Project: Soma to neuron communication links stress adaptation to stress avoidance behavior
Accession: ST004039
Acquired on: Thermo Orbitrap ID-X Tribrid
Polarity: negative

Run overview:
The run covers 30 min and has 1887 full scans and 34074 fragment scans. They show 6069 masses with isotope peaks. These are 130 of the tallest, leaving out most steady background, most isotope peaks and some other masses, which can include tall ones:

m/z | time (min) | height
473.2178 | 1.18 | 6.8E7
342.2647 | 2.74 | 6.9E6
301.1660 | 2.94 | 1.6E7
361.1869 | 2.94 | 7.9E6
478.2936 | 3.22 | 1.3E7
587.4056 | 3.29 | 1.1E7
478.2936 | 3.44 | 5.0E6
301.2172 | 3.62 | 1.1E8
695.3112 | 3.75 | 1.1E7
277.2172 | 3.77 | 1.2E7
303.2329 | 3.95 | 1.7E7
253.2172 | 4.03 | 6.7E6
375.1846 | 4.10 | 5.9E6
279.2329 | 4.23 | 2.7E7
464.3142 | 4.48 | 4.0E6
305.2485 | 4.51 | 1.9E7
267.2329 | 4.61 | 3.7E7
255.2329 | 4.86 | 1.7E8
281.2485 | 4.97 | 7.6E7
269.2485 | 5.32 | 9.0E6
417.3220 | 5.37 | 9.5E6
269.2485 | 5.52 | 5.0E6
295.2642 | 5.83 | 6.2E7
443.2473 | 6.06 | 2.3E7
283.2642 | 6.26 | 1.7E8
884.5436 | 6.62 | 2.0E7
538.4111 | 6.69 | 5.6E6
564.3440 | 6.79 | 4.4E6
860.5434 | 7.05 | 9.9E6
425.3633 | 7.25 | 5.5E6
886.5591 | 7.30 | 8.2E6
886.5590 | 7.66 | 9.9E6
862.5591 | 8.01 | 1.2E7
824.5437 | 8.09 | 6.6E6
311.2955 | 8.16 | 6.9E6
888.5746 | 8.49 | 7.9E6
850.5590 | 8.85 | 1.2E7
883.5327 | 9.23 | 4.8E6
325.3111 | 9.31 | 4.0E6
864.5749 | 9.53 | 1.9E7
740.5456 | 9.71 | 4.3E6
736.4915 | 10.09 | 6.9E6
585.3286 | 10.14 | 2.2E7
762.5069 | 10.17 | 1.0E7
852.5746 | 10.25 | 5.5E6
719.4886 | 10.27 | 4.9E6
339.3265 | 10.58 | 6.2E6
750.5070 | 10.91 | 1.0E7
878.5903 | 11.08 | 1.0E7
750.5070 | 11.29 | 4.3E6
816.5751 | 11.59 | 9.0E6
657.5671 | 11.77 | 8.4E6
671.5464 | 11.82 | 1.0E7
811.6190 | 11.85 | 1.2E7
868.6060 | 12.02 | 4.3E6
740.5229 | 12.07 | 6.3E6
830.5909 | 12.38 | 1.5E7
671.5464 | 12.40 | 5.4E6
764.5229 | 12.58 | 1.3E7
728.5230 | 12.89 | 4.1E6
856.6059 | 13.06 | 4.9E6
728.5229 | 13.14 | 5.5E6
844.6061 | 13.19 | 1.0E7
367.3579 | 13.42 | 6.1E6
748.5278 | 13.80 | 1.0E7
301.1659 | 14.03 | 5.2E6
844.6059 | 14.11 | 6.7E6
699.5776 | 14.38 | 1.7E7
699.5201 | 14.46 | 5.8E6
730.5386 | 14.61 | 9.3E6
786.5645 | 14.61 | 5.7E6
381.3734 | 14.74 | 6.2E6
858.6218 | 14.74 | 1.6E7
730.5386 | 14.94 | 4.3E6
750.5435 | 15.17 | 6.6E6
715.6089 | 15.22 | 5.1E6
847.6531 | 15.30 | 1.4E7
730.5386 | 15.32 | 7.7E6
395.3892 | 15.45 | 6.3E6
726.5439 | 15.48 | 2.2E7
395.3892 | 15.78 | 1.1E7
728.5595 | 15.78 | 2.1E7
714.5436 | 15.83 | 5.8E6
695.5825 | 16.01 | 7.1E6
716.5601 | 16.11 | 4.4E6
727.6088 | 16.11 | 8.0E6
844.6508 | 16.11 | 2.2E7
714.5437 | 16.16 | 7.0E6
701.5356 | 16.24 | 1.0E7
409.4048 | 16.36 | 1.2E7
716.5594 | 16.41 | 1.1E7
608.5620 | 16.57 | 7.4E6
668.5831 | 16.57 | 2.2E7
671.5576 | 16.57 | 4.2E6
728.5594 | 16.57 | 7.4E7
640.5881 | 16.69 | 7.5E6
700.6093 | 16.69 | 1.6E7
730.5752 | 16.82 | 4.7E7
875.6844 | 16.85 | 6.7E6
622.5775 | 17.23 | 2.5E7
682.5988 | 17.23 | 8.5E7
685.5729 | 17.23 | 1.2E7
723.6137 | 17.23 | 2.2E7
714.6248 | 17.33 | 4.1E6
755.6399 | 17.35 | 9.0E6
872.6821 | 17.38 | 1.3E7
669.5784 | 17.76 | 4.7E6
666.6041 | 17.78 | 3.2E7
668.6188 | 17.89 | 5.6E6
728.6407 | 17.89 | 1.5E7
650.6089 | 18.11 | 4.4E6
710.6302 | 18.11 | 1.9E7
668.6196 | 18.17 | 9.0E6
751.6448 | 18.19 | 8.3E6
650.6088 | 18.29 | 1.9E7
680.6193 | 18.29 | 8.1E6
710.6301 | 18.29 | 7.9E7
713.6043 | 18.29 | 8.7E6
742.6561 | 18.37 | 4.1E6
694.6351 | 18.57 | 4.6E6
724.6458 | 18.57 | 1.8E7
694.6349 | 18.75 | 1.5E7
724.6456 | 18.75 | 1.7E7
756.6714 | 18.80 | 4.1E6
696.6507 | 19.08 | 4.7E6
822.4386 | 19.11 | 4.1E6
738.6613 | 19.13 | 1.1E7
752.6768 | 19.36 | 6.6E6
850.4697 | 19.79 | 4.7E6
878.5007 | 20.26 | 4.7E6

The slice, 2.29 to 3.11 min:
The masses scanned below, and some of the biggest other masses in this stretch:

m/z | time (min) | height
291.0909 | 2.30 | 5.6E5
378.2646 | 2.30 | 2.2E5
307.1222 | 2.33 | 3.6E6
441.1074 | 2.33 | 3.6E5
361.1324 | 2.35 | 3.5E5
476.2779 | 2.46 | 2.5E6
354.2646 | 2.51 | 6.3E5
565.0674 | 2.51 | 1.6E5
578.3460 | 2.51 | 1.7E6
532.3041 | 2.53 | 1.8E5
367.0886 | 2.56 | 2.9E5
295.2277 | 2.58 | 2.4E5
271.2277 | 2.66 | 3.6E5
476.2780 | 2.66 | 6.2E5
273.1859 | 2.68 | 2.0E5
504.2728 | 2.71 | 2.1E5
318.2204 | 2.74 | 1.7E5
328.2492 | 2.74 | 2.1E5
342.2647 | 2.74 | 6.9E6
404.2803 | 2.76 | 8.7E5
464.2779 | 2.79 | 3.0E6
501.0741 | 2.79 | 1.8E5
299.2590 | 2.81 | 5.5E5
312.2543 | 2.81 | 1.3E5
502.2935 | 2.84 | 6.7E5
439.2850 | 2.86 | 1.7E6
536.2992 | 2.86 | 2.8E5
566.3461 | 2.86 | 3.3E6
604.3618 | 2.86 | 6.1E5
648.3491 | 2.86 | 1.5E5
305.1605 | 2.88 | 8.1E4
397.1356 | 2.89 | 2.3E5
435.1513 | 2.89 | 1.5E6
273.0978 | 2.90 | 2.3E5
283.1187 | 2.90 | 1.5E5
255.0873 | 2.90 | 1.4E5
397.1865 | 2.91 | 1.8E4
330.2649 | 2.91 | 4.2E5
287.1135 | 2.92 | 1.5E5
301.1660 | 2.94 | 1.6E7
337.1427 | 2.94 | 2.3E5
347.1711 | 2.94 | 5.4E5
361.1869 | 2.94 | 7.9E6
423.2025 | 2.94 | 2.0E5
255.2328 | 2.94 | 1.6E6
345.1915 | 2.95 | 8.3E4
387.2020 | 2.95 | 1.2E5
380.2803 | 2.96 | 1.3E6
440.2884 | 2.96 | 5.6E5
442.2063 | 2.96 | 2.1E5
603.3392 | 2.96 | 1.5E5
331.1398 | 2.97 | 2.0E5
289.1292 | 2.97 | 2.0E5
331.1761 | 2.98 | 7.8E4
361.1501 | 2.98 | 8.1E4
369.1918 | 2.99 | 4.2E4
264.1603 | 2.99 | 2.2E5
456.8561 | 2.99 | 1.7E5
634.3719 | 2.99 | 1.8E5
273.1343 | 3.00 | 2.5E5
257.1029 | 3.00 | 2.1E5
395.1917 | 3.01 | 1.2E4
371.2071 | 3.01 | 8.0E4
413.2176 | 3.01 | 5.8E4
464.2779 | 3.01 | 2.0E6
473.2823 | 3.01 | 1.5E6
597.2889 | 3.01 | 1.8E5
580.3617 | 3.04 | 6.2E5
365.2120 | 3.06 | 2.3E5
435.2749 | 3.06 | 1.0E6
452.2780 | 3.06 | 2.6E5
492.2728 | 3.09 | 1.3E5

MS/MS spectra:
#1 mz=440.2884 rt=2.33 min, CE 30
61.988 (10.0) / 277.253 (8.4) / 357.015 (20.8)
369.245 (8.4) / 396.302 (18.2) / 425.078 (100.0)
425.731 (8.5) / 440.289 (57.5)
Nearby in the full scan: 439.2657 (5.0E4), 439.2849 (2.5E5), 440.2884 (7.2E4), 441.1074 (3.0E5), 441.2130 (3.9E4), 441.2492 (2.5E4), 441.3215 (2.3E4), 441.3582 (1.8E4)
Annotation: Tentative composition C28H39O4-. What was isolated is the M+1 isotope of that ion.

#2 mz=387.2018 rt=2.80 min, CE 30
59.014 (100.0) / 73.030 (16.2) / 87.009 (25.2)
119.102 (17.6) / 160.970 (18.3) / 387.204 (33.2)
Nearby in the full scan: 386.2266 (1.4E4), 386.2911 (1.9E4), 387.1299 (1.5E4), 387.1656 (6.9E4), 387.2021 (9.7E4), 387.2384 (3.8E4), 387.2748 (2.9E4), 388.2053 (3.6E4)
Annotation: Tentative composition C19H31O8-. Confidence 0.85. The spectrum may be mixed.
Fragment ions:
59.014 = C2H3O2-
73.030 = C3H5O2-
87.009 = C3H3O3-
387.204 = precursor

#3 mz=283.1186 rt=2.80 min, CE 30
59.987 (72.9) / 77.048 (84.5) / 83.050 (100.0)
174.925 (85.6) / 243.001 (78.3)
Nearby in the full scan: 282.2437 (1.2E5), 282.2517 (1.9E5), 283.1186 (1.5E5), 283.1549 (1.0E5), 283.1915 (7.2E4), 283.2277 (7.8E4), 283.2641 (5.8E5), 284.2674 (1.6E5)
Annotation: Tentative composition C14H19O6-. A better scan would help confirm this. The spectrum may be mixed.

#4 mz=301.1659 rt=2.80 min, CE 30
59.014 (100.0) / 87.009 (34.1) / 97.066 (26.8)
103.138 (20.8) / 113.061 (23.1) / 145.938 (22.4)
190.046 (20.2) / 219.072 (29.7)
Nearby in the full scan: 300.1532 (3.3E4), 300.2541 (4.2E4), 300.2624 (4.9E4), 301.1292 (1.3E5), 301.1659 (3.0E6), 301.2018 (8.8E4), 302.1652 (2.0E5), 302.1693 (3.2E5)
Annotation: Tentative composition C15H25O6-. Confidence 0.57.
Fragment ions:
59.014 = C2H3O2-
87.009 = C3H3O3-
97.066 = C6H9O-
113.061 = C6H9O2- (C9H16O4 lost)

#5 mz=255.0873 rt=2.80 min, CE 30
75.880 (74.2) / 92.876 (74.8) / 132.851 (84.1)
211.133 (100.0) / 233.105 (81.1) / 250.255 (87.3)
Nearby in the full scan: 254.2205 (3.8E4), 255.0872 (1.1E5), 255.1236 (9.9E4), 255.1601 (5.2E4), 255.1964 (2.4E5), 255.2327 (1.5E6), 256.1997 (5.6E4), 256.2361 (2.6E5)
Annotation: Tentative composition C12H15O6-. A better scan would help confirm this. The spectrum may be mixed.

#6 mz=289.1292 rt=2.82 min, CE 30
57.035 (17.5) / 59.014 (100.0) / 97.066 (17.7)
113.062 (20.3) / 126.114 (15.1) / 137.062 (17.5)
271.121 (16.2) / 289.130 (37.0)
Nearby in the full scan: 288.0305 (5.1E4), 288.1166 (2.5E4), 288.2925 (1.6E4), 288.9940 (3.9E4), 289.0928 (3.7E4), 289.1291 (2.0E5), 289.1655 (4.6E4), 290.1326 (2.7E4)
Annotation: Tentative composition C13H21O7-. Confidence 0.77.
Fragment ions:
57.035 = C3H5O-
59.014 = C2H3O2-
97.066 = C6H9O- (C7H12O6 lost)
113.062 = C6H9O2- (C7H12O5 lost)
289.130 = precursor

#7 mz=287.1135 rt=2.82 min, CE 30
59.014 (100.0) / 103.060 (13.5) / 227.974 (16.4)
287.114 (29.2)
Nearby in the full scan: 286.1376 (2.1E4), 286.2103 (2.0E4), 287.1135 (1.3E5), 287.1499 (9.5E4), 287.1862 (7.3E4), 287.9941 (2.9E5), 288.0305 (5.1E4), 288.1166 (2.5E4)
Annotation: Tentative composition C13H19O7-. Confidence 0.52. The spectrum may be mixed.
Fragment ions:
59.014 = C2H3O2-
287.114 = precursor

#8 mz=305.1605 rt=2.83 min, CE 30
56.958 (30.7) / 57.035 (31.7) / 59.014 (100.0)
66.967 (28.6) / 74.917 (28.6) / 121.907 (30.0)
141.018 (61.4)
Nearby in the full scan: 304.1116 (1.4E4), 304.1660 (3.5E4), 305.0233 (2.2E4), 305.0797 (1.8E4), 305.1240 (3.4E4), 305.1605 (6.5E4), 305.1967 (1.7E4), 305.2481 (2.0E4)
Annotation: Tentative composition C14H25O7-. A better scan would help confirm this. The spectrum may be mixed.

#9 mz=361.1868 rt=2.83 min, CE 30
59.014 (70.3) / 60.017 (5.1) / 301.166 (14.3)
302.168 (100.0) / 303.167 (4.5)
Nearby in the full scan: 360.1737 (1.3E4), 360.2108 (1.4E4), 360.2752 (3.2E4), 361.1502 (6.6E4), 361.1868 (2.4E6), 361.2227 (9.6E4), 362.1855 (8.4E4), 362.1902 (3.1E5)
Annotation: Tentative composition C17H29O8-. Another ion of the same compound would help confirm this. Some main peaks are unassigned, so the spectrum may be mixed.

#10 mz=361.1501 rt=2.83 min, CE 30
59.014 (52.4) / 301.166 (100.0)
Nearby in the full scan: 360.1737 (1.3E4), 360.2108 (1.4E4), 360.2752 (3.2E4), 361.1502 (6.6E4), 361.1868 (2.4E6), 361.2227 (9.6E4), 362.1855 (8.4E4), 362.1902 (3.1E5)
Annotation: Tentative composition C16H25O9-. Another ion of the same compound would help confirm this. Confidence 0.81. The spectrum may be mixed.
Fragment ions:
59.014 = C2H3O2-

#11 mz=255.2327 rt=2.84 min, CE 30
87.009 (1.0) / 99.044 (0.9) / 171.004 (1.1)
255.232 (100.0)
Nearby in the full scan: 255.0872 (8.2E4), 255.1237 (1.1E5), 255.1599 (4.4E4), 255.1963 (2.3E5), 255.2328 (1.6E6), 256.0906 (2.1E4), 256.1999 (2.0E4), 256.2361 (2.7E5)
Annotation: The ion is C16H31O2-. A better scan would help confirm this.

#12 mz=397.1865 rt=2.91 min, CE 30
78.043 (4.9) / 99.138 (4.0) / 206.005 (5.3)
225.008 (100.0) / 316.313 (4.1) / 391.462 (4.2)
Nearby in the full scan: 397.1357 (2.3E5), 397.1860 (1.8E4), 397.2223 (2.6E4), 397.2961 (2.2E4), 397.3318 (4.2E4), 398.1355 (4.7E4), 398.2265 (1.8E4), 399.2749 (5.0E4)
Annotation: Tentative composition C20H29O8-. Another ion of the same compound would help confirm this. Some main peaks are unassigned, so the spectrum may be mixed. The spectrum may be mixed.

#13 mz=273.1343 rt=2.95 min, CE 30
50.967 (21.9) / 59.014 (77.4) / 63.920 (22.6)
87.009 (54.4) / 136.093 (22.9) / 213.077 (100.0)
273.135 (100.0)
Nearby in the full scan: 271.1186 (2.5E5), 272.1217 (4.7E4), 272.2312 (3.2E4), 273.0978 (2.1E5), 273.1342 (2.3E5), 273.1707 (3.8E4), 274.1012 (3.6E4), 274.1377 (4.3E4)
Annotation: The ion is C13H21O6-. Confidence 0.99.
Fragment ions:
59.014 = C2H3O2-
87.009 = C3H3O3- (C10H18O3 lost)
213.077 = C10H13O5- (C3H8O lost)
273.135 = precursor

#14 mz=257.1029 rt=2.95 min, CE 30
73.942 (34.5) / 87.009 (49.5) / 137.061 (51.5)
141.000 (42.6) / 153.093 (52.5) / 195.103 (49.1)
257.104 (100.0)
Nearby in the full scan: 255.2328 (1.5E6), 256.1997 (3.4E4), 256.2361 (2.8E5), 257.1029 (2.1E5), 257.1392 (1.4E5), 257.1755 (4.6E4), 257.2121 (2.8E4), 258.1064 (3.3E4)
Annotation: Tentative composition C12H17O6-. Confidence 0.65. The spectrum may be mixed.
Fragment ions:
87.009 = C3H3O3- (C9H14O3 lost)
137.061 = C8H9O2- (C4H8O4 lost)
153.093 = C9H13O2- (C3H4O4 lost)
195.103 = C11H15O3- (CH2O3 lost)
257.104 = precursor

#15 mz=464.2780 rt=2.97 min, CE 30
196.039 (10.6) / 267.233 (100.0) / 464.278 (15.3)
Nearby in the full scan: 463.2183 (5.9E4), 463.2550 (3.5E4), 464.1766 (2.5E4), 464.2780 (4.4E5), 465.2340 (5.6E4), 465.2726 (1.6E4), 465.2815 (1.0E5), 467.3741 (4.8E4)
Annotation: Fragments are those of a lysophosphatidylethanolamine. Mass fits LPE 17:1, C22H44NO7P, as [M-H]-. Double-bond position and branching are not determined.
Fragment ions:
196.039 = C5H11NO5P-
267.233 = C17H31O2- (C5H12NO5P lost)
464.278 = precursor

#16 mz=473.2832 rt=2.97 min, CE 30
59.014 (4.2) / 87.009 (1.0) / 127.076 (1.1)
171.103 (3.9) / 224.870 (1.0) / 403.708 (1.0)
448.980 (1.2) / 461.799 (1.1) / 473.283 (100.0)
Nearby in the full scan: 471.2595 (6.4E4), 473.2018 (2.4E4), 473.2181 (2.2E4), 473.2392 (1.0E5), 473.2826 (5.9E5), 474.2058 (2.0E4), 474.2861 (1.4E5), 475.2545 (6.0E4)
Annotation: Unknown.

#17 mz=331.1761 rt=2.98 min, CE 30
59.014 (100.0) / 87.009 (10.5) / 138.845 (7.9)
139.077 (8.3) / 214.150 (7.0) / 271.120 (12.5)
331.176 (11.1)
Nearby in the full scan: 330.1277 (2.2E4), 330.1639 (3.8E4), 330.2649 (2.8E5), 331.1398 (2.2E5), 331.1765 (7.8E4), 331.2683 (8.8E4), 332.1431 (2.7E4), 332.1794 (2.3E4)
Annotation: The ion is C16H27O7-. Confidence 0.98.
Fragment ions:
59.014 = C2H3O2-
87.009 = C3H3O3-
139.077 = C8H11O2- (C8H16O5 lost)
331.176 = precursor

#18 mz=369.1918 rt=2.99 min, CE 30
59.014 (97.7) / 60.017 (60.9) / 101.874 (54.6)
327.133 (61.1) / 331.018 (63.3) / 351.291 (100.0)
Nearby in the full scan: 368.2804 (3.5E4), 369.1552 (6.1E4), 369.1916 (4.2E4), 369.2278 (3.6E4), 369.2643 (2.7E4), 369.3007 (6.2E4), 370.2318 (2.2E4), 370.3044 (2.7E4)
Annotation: The ion is C19H29O7-. Another ion of the same compound would help confirm this. The spectrum may be mixed.

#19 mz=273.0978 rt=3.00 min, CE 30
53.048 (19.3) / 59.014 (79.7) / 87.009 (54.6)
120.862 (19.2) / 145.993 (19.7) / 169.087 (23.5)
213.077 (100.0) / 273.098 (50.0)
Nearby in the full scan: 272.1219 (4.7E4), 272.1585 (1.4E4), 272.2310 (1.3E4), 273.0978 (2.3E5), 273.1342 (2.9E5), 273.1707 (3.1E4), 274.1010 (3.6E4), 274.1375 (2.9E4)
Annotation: The ion is C12H17O7-. Confidence 0.99.
Fragment ions:
59.014 = C2H3O2-
87.009 = C3H3O3- (C9H14O4 lost)
169.087 = C9H13O3- (C3H4O4 lost)
213.077 = C10H13O5- (C2H4O2 lost)
273.098 = precursor

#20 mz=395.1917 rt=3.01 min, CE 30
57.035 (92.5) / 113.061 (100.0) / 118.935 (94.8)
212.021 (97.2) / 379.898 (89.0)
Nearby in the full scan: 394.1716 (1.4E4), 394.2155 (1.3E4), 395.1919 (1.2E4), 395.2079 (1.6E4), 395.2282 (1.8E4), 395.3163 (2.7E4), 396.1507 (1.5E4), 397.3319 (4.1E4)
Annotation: Tentative composition C17H31O10-. Another ion of the same compound would help confirm this. The spectrum may be mixed.

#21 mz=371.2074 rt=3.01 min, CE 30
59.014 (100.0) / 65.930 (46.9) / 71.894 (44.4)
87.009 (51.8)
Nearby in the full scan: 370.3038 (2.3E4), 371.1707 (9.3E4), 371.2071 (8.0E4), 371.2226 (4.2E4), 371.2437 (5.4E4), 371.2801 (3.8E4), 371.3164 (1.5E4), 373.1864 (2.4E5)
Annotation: The ion is C19H31O7-. Confidence 0.92.
Fragment ions:
59.014 = C2H3O2-
87.009 = C3H3O3-

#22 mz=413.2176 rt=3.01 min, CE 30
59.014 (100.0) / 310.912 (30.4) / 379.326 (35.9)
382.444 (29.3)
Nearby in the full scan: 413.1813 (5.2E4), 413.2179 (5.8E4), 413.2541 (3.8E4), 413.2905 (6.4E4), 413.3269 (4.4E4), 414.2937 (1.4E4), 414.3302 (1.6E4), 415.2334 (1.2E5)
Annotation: Tentative composition C21H33O8-. Confidence 0.72. The spectrum may be mixed.
Fragment ions:
59.014 = C2H3O2-

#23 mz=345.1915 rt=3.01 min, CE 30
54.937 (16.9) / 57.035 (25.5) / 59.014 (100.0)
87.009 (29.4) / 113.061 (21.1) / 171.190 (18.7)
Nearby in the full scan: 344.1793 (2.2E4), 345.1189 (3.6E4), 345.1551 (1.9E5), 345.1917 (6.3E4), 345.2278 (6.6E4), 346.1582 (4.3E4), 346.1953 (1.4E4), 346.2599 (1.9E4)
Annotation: The ion is C17H29O7-. Confidence 0.98.
Fragment ions:
57.035 = C3H5O-
59.014 = C2H3O2-
87.009 = C3H3O3-
113.061 = C6H9O2-

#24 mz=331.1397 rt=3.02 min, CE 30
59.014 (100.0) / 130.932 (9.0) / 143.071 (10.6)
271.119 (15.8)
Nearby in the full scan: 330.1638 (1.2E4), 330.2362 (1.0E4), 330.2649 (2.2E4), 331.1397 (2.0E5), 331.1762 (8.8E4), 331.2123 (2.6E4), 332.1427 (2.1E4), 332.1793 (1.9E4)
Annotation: The ion is C15H23O8-. Confidence 1.00.
Fragment ions:
59.014 = C2H3O2-
143.071 = C7H11O3- (C8H12O5 lost)
271.119 = C13H19O6- (C2H4O2 lost)

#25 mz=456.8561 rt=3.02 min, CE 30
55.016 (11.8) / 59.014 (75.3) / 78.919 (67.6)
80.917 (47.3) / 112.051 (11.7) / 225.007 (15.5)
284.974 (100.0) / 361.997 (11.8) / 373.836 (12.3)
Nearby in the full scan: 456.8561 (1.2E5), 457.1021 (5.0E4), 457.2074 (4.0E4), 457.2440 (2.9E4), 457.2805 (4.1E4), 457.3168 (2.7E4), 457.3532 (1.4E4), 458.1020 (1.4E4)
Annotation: Reads as inorganic or metal-containing ion. Confidence 0.80. The spectrum may be mixed.

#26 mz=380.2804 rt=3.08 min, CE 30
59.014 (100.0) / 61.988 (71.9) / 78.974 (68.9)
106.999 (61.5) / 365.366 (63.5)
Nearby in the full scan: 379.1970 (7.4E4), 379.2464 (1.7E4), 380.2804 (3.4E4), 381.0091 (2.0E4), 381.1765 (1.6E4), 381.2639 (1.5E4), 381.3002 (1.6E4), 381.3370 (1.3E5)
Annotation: Tentative composition C22H38NO4-. Some main peaks are unassigned, so the spectrum may be mixed. The spectrum may be mixed.

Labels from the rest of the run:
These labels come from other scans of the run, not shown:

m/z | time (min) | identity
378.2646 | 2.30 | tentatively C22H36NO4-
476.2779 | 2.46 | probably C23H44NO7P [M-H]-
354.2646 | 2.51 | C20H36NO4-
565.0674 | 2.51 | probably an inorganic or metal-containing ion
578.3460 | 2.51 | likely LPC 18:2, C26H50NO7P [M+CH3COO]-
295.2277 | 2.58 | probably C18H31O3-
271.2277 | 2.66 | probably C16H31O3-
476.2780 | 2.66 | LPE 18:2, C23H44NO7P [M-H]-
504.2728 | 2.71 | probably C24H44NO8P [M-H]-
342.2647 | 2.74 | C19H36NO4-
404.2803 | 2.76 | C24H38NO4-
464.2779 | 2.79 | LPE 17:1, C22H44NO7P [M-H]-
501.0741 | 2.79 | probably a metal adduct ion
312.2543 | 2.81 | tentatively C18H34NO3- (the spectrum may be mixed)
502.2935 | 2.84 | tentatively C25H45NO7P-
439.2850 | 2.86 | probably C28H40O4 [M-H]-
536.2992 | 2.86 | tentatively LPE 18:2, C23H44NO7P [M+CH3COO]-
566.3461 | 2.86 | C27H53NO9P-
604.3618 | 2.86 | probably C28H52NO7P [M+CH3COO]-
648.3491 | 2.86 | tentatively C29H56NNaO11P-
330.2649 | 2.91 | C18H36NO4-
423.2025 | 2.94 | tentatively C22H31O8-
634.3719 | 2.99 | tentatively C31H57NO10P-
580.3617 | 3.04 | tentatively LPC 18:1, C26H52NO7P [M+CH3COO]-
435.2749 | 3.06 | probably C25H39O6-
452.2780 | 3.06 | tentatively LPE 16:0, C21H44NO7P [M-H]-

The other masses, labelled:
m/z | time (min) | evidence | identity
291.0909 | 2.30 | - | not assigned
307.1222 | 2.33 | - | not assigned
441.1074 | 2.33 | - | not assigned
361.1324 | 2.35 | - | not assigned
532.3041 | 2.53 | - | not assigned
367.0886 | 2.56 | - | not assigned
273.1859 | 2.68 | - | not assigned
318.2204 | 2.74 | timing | probably [M+Cl]- of the molecule that gives 342.2647 (C17H33NO2)
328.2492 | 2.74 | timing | probably [M+HCOO]- of the molecule that gives 342.2647 (C17H33NO2)
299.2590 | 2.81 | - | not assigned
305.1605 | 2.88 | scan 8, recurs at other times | tentatively C14H25O7- (the spectrum may be mixed) (perhaps background, or a peak's tail)
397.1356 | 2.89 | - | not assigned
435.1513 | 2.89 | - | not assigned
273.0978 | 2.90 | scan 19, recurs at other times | C12H17O7- (perhaps background, or a peak's tail)
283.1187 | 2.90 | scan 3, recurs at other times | tentatively C14H19O6- (the spectrum may be mixed) (perhaps background, or a peak's tail)
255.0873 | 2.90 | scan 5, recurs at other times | tentatively C12H15O6- (the spectrum may be mixed) (perhaps background, or a peak's tail)
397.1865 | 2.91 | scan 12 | tentatively C20H29O8- (the spectrum may be mixed)
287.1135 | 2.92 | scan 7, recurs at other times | tentatively C13H19O7- (the spectrum may be mixed) (perhaps background, or a peak's tail)
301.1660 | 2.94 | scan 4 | tentatively C15H25O6-, which with 347.1711, 337.1427 and 603.3392 fits [M-H]- of C15H26O6
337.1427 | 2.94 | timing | probably [M+Cl]- of the molecule that gives 301.1660 (tentatively C15H26O6)
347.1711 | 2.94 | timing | probably [M+HCOO]- of the molecule that gives 301.1660 (tentatively C15H26O6)
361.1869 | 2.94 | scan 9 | tentatively C17H29O8- (the spectrum may be mixed)
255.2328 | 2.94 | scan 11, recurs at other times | probably C16H31O2- (perhaps background, or a peak's tail)
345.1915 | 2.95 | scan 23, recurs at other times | C17H29O7- (perhaps background, or a peak's tail)
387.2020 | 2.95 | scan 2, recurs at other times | tentatively C19H31O8- (the spectrum may be mixed) (perhaps background, or a peak's tail)
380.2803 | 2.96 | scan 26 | tentatively C22H38NO4- (the spectrum may be mixed)
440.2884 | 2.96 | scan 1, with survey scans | probably an isotope peak of 439.2850
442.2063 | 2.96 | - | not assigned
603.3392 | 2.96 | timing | probably [2M-H]- of the molecule that gives 301.1660 (tentatively C15H26O6)
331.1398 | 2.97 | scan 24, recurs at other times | C15H23O8- (perhaps background, or a peak's tail)
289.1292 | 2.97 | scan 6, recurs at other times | tentatively C13H21O7- (perhaps background, or a peak's tail)
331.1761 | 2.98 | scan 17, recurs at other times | C16H27O7- (perhaps background, or a peak's tail)
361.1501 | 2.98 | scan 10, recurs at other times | tentatively C16H25O9- (the spectrum may be mixed) (perhaps background, or a peak's tail)
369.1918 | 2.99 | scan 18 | probably C19H29O7- (the spectrum may be mixed)
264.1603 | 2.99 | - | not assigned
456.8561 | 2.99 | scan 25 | probably an inorganic or metal-containing ion
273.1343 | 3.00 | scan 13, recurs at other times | C13H21O6- (perhaps background, or a peak's tail)
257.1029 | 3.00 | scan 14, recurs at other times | tentatively C12H17O6- (the spectrum may be mixed) (perhaps background, or a peak's tail)
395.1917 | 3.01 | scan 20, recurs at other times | tentatively C17H31O10- (the spectrum may be mixed) (perhaps background, or a peak's tail)
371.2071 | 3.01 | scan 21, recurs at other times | C19H31O7- (perhaps background, or a peak's tail)
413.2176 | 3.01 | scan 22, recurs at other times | tentatively C21H33O8- (the spectrum may be mixed) (perhaps background, or a peak's tail)
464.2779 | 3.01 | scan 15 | LPE 17:1, C22H44NO7P [M-H]-
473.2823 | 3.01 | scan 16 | not assigned
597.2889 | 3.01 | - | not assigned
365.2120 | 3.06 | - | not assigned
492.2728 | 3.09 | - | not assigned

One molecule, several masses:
- At 2.74 min, 3 masses probably come from one molecule, C17H33NO2: 342.2647 [M+CH3COO]-, 328.2492 [M+HCOO]- and 318.2204 [M+Cl]-.
- At 2.94 min, 4 masses probably come from one molecule, C15H26O6: 301.1660 [M-H]-, 347.1711 [M+HCOO]-, 337.1427 [M+Cl]- and 603.3392 [2M-H]-.